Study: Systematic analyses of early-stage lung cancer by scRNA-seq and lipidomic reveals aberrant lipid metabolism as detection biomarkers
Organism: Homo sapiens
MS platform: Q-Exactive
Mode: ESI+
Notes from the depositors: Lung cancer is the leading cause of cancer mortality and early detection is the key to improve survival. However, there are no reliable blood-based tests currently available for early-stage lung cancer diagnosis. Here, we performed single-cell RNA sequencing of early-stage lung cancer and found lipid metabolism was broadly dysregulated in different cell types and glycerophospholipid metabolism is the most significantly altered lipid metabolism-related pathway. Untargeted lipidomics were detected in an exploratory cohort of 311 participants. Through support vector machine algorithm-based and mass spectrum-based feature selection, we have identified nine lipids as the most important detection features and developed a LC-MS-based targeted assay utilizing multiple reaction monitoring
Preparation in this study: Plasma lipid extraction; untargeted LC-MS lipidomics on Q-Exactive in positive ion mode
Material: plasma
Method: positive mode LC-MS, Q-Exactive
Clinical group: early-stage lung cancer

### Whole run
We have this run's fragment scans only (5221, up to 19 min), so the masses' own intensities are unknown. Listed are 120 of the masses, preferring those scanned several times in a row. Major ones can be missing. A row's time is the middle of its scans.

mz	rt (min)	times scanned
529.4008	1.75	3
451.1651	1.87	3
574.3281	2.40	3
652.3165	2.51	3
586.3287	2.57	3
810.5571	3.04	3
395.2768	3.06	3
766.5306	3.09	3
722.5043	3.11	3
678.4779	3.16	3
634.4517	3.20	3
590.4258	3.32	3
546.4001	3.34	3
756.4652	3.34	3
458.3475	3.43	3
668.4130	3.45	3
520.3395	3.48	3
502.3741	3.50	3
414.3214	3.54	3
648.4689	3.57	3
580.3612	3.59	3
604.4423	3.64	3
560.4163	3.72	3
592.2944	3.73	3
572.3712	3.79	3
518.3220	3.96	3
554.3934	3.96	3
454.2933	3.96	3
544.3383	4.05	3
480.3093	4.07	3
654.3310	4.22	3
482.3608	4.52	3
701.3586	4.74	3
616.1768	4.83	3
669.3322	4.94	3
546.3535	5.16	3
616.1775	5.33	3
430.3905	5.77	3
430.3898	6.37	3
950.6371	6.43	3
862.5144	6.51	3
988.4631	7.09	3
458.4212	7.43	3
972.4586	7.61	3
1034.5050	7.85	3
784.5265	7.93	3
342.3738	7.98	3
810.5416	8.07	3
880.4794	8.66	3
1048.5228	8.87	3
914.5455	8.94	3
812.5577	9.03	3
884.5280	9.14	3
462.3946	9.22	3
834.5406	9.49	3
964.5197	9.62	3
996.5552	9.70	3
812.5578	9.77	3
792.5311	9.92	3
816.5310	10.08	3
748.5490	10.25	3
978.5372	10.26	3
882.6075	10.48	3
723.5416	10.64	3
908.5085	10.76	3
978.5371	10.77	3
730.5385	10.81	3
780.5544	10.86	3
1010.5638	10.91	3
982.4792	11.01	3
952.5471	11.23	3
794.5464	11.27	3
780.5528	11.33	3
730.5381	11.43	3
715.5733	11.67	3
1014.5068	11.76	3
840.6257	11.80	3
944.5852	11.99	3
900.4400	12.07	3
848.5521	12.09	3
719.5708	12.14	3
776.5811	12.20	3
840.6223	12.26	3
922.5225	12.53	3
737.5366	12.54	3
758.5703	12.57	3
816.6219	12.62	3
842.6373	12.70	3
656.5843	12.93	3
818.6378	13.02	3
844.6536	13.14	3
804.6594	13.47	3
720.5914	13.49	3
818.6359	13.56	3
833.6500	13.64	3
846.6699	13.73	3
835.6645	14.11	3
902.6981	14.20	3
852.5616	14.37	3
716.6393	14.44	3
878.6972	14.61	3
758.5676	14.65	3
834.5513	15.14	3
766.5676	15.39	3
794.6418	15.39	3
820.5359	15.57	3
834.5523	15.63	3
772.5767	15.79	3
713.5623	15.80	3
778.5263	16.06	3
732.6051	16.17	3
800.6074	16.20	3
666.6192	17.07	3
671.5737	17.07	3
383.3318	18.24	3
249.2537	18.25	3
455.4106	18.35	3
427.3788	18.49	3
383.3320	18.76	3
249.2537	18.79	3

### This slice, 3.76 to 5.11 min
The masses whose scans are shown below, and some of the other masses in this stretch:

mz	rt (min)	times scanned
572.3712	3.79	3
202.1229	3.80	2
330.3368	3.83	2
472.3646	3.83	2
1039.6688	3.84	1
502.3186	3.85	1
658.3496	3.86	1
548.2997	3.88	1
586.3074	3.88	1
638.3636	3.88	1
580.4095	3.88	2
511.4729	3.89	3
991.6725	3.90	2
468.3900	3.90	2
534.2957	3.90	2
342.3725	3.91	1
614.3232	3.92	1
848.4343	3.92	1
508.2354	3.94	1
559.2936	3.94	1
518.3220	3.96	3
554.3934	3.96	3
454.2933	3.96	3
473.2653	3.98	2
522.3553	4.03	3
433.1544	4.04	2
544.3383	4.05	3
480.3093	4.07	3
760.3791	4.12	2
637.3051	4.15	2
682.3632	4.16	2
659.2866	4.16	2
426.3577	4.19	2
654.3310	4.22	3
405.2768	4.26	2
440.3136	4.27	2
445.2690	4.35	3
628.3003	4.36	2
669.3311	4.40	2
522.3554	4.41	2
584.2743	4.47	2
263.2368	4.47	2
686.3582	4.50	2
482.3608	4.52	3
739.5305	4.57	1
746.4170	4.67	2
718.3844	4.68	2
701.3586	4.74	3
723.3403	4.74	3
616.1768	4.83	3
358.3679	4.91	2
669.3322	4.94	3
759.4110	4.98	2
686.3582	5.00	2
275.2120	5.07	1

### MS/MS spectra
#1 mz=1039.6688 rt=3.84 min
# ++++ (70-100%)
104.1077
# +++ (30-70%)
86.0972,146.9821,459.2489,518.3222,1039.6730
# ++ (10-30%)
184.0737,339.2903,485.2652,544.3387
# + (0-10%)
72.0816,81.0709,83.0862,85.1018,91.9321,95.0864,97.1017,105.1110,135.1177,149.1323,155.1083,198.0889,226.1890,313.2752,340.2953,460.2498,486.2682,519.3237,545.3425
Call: Likely the lipid LPC 18:2 (C26H50NO7P, [2M+H]+). This ion alone may not settle the call. Confidence 0.79.

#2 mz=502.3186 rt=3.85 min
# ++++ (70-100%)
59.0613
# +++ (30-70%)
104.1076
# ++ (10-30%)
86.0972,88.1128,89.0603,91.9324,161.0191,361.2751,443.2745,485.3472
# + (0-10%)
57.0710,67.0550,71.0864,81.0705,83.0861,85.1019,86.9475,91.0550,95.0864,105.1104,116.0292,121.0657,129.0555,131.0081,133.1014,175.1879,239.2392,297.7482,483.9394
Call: Ion formula C29H44NO6+; adduct and structure open. This scan alone may not settle the call. Much of the strong signal is not assigned to this ion.

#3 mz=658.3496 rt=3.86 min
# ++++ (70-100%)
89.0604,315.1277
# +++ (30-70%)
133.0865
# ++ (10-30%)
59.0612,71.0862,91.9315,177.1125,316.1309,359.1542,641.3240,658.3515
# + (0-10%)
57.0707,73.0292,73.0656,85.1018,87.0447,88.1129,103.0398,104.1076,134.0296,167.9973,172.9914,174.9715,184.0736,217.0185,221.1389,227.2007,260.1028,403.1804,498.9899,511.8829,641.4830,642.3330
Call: Precursor loses NH3 to 641.3240. Fragments with one fitting formula: 89.0604 C4H9O2+, 71.0862 C5H11+, 59.0612 C2H7N2+, 57.0707 C4H9+. Often a marker: 89.0604 (polyethylene glycol unit); isomers are possible.

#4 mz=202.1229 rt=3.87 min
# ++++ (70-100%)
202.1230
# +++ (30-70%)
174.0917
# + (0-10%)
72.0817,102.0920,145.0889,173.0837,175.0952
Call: Tentatively 6-ethoxy-2,4-dimethylquinoline, CCOc1ccc2nc(C)cc(C)c2c1 (C13H15NO, [M+H]+). Confidence 0.66.
Possible structures for C13H15NO [M+H]+ (probability):
- 6-ethoxy-2,4-dimethylquinoline, CCOc1ccc2nc(C)cc(C)c2c1, p=0.66
- something else, p=0.34

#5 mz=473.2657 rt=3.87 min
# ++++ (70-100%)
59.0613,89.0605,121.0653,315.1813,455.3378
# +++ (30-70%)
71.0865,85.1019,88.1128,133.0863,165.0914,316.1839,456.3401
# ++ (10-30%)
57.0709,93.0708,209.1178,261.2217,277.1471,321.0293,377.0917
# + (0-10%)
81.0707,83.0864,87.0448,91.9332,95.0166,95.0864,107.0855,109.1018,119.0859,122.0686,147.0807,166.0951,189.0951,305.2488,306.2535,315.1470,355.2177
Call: Candidate ion formulas, none certain: C26H37N2O6+, score 0.10. Fragments with one fitting formula: 89.0605 C4H9O2+, 88.1128 C5H14N+, 85.1019 C6H13+, 71.0865 C5H11+, 59.0613 C2H7N2+. Often a marker: 89.0605 (polyethylene glycol unit); isomers are possible.

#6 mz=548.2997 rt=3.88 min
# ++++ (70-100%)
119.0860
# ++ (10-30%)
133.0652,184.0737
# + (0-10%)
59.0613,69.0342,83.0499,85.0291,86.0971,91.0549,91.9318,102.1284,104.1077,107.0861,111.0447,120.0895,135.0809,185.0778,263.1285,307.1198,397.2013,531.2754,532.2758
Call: Ion formula probably C33H42NO6+. Confidence 0.57.

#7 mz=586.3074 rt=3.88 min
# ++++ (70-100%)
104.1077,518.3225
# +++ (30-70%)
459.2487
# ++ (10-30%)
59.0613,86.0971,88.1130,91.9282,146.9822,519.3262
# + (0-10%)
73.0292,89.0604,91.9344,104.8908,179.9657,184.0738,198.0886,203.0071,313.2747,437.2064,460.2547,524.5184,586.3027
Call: Fragments with one fitting formula: 104.1077 C5H14NO+, 88.1130 C5H14N+, 86.0971 C5H12N+, 59.0613 C2H7N2+. Often a marker: 104.1077 (choline); isomers are possible.

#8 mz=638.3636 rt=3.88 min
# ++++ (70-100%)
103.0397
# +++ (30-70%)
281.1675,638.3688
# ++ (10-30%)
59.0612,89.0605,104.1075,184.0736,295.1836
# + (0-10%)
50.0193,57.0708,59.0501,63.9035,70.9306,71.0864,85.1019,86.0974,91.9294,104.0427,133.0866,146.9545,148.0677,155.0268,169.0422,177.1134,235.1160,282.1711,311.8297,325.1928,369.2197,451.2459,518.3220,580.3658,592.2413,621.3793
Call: Peaks explained: 295.1836 C18H28ClO+, 281.1675 C17H26ClO+, 103.0397 C4H7O3+, 89.0605 C4H9O2+. Ion formula probably C31H57ClNO10+. Confidence 0.61.
Possible structures for C31H53ClO10 [M+NH4]+ (probability):
- CCCCCCCCCc1ccc(OCCOCCOCCOCCOCCOCCOCCOCC(=O)O)c(Cl)c1 (in silico), p=0.19
- something else, p=0.81

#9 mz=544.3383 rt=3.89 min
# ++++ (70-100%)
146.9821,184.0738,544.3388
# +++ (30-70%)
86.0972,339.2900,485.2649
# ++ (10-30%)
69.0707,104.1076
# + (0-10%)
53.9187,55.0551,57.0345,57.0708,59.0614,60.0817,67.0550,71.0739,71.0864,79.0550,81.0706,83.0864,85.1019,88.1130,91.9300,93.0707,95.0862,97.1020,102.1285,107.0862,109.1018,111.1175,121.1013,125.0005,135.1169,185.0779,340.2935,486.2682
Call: Peaks explained: 485.2649 C23H43NaO7P+, 146.9821 C2H5NaO4P+, 86.0972 C5H12N+. Ion formula C26H52NNaO7P+; adduct and structure open. Confidence 0.99.

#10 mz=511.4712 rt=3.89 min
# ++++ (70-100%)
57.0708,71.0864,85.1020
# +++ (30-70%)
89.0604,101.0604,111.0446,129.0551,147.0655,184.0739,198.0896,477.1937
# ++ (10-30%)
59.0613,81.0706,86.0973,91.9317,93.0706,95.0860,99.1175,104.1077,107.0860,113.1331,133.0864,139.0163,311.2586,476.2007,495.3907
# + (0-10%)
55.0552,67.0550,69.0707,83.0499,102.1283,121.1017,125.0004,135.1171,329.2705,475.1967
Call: Fragments with one fitting formula: 89.0604 C4H9O2+, 85.1020 C6H13+, 71.0864 C5H11+, 59.0613 C2H7N2+, 57.0708 C4H9+. Often a marker: 89.0604 (polyethylene glycol unit); isomers are possible.

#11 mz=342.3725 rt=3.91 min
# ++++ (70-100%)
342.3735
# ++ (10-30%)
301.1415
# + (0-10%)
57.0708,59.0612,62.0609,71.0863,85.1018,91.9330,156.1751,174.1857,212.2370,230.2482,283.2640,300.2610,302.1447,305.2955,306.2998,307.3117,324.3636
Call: Fragments with one fitting formula: 174.1857 C10H24NO+, 156.1751 C10H22N+, 71.0863 C5H11+, 62.0609 C2H8NO+, 57.0708 C4H9+.

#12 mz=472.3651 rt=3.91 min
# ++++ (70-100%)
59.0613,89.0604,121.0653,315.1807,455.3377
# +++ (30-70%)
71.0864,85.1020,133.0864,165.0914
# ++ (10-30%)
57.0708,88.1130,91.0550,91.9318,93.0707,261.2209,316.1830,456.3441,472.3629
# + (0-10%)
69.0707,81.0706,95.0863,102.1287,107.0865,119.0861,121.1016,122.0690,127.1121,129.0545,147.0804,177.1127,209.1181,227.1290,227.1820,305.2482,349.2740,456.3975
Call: Assigned product ions: 455.3377 C26H47O6+, 315.1807 C16H27O6+, 121.0653 C8H9O+, 71.0864 C5H11+. Ion C26H50NO6+, likely [M+NH4]+ of C26H46O6; structure open. Confidence 0.74.

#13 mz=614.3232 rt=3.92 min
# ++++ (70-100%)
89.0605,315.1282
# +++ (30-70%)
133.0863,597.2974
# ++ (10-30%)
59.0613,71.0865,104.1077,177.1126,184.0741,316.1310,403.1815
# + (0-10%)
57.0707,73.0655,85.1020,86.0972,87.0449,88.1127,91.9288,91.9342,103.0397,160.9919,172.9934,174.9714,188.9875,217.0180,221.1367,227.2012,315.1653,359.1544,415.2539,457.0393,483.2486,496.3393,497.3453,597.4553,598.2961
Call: Precursor loses NH3 to 597.2974. Fragments with one fitting formula: 104.1077 C5H14NO+, 89.0605 C4H9O2+, 85.1020 C6H13+, 71.0865 C5H11+, 59.0613 C2H7N2+. Often a marker: 104.1077 (choline), 89.0605 (polyethylene glycol unit); isomers are possible.

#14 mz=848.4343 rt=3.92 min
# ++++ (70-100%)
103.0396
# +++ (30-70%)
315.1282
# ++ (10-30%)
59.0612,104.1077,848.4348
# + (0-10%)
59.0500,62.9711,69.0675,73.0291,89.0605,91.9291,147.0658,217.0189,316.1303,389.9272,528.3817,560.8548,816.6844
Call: Fragments with one fitting formula: 104.1077 C5H14NO+, 103.0396 C4H7O3+, 89.0605 C4H9O2+, 73.0291 C3H5O2+, 59.0612 C2H7N2+.

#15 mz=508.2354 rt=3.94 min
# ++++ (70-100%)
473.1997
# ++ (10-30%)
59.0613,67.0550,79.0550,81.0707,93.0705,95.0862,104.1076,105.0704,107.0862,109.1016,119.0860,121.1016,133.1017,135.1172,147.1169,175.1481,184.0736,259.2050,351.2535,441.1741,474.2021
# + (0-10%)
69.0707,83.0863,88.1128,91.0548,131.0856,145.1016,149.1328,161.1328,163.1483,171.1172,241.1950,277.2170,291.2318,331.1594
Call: Candidate ion formulas, none certain: C25H35KN5O4+, score 0.26. Precursor loses H2O + NH3 to 473.1997. Fragments with one fitting formula: 104.1076 C5H14NO+, 95.0862 C7H11+, 93.0705 C7H9+, 81.0707 C6H9+, 59.0613 C2H7N2+. Often a marker: 104.1076 (choline); isomers are possible.

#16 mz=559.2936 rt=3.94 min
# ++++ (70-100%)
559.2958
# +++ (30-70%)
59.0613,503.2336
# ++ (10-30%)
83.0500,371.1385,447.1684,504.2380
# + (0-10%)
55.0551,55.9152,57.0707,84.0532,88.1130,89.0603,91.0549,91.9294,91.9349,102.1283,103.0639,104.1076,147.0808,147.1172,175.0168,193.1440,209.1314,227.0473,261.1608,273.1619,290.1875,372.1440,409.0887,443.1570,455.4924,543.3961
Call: Precursor loses C4H8 to 503.2336. Fragments with one fitting formula: 104.1076 C5H14NO+, 88.1130 C5H14N+, 59.0613 C2H7N2+, 57.0707 C4H9+.

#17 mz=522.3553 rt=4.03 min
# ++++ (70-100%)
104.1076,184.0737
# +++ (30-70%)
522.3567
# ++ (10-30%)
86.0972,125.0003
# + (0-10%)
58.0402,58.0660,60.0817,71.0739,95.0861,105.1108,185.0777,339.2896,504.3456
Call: Lipid: LPC 18:1 (C26H52NO7P, [M+H]+).

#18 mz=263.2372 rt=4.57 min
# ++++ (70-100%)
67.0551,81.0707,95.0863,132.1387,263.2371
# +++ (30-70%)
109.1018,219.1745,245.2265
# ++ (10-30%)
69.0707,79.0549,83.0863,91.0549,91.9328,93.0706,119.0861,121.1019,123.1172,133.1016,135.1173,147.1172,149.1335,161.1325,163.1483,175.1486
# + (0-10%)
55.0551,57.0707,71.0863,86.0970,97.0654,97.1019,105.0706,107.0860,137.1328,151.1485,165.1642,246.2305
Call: Peaks explained: 95.0863 C7H11+, 81.0707 C6H9+, 67.0551 C5H7+. Ion formula C18H31O+; adduct and structure open. Confidence 1.00.

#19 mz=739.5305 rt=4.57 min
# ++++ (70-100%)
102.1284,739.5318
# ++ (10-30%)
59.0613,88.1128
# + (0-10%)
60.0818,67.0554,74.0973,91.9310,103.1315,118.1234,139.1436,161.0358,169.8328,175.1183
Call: Fragments with one fitting formula: 118.1234 C6H16NO+, 102.1284 C6H16N+, 88.1128 C5H14N+, 59.0613 C2H7N2+.

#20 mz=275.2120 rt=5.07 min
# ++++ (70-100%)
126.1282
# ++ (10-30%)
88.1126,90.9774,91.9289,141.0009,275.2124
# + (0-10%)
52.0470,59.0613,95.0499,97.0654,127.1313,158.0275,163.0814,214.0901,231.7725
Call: Assigned ions: 126.1282 C8H16N+, 88.1126 C5H14N+, 59.0613 C2H7N2+. Tentatively Ropivacaine, CCCN1CCCCC1C(=O)Nc1c(C)cccc1C or a related isomer (C17H26N2O, [M+H]+). Confidence 0.64.
Possible structures for C17H26N2O [M+H]+ (probability):
- Ropivacaine, CCCN1CCCCC1C(=O)Nc1c(C)cccc1C, p=0.36
- something else, p=0.64

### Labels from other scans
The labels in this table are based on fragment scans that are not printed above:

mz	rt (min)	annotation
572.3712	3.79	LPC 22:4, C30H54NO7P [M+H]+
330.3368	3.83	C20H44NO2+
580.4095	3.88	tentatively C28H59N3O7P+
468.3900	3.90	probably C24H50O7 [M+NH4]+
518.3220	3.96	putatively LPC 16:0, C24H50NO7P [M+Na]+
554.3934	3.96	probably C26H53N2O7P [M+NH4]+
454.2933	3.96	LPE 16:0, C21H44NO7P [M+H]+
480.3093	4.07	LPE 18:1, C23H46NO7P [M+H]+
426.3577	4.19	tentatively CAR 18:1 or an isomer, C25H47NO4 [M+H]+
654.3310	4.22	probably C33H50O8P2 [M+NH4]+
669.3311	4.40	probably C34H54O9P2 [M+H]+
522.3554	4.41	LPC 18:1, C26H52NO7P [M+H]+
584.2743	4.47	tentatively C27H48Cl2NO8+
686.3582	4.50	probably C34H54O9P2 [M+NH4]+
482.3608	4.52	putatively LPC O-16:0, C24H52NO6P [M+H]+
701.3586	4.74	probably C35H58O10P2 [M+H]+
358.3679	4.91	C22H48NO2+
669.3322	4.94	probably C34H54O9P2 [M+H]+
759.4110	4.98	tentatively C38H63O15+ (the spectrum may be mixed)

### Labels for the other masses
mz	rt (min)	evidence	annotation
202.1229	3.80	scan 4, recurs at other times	tentatively 6-ethoxy-2,4-dimethylquinoline, C13H15NO [M+H]+ (perhaps background, or a peak's tail)
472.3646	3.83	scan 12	probably C26H46O6 [M+NH4]+, in a PEG-type series, so probably a contaminant
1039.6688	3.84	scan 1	likely LPC 18:2, C26H50NO7P [2M+H]+
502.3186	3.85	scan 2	probably C29H44NO6+ (the spectrum may be mixed)
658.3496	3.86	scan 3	no label
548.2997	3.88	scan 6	tentatively C33H42NO6+
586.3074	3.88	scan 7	no label
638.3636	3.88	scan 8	tentatively C31H57ClNO10+
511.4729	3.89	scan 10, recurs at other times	no label (perhaps background, or a peak's tail)
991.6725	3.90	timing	probably [2M+H]+ of the molecule that gives 518.3220 (putatively LPC 16:0)
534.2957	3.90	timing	probably [M+K]+ of the molecule that gives 518.3220 (putatively LPC 16:0)
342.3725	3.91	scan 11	no label
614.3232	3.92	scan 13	no label
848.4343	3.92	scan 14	no label
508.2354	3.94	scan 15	no label
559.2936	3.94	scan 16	no label
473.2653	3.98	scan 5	no label
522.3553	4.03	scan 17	LPC 18:1, C26H52NO7P [M+H]+
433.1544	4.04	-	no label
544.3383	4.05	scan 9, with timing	probably [M+Na]+ of the molecule that gives 522.3553 (LPC 18:1)
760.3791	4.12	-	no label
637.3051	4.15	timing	probably [M+H]+ of the molecule that gives 654.3310 (C33H50O8P2)
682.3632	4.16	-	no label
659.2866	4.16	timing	probably [M+Na]+ of the molecule that gives 654.3310 (C33H50O8P2)
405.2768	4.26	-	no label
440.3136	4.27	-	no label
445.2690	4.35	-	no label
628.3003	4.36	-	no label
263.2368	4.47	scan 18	C18H31O+
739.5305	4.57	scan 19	no label
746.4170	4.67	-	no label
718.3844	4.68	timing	probably [M+NH4]+ of the molecule that gives 701.3586 (C35H58O10P2)
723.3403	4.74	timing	probably [M+Na]+ of the molecule that gives 701.3586 (C35H58O10P2)
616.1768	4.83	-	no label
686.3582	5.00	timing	probably [M+NH4]+ of the molecule that gives 669.3322 (C34H54O9P2)
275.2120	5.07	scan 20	tentatively Ropivacaine or an isomer, C17H26N2O [M+H]+

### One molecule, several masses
- At 3.96 min, 3 masses probably come from one molecule, putatively LPC 16:0 (C24H50NO7P): 518.3220 [M+Na]+, 534.2957 [M+K]+ and 991.6725 [2M+H]+.
- At 4.03 min, 2 masses probably come from one molecule, LPC 18:1 (C26H52NO7P): 522.3553 [M+H]+ and 544.3383 [M+Na]+.
- At 4.22 min, 3 masses probably come from one molecule, C33H50O8P2: 654.3310 [M+NH4]+, 637.3051 [M+H]+ and 659.2866 [M+Na]+.
- At 4.74 min, 3 masses probably come from one molecule, C35H58O10P2: 701.3586 [M+H]+, 723.3403 [M+Na]+ and 718.3844 [M+NH4]+.
- At 4.94 min, 2 masses probably come from one molecule, C34H54O9P2: 669.3322 [M+H]+ and 686.3582 [M+NH4]+.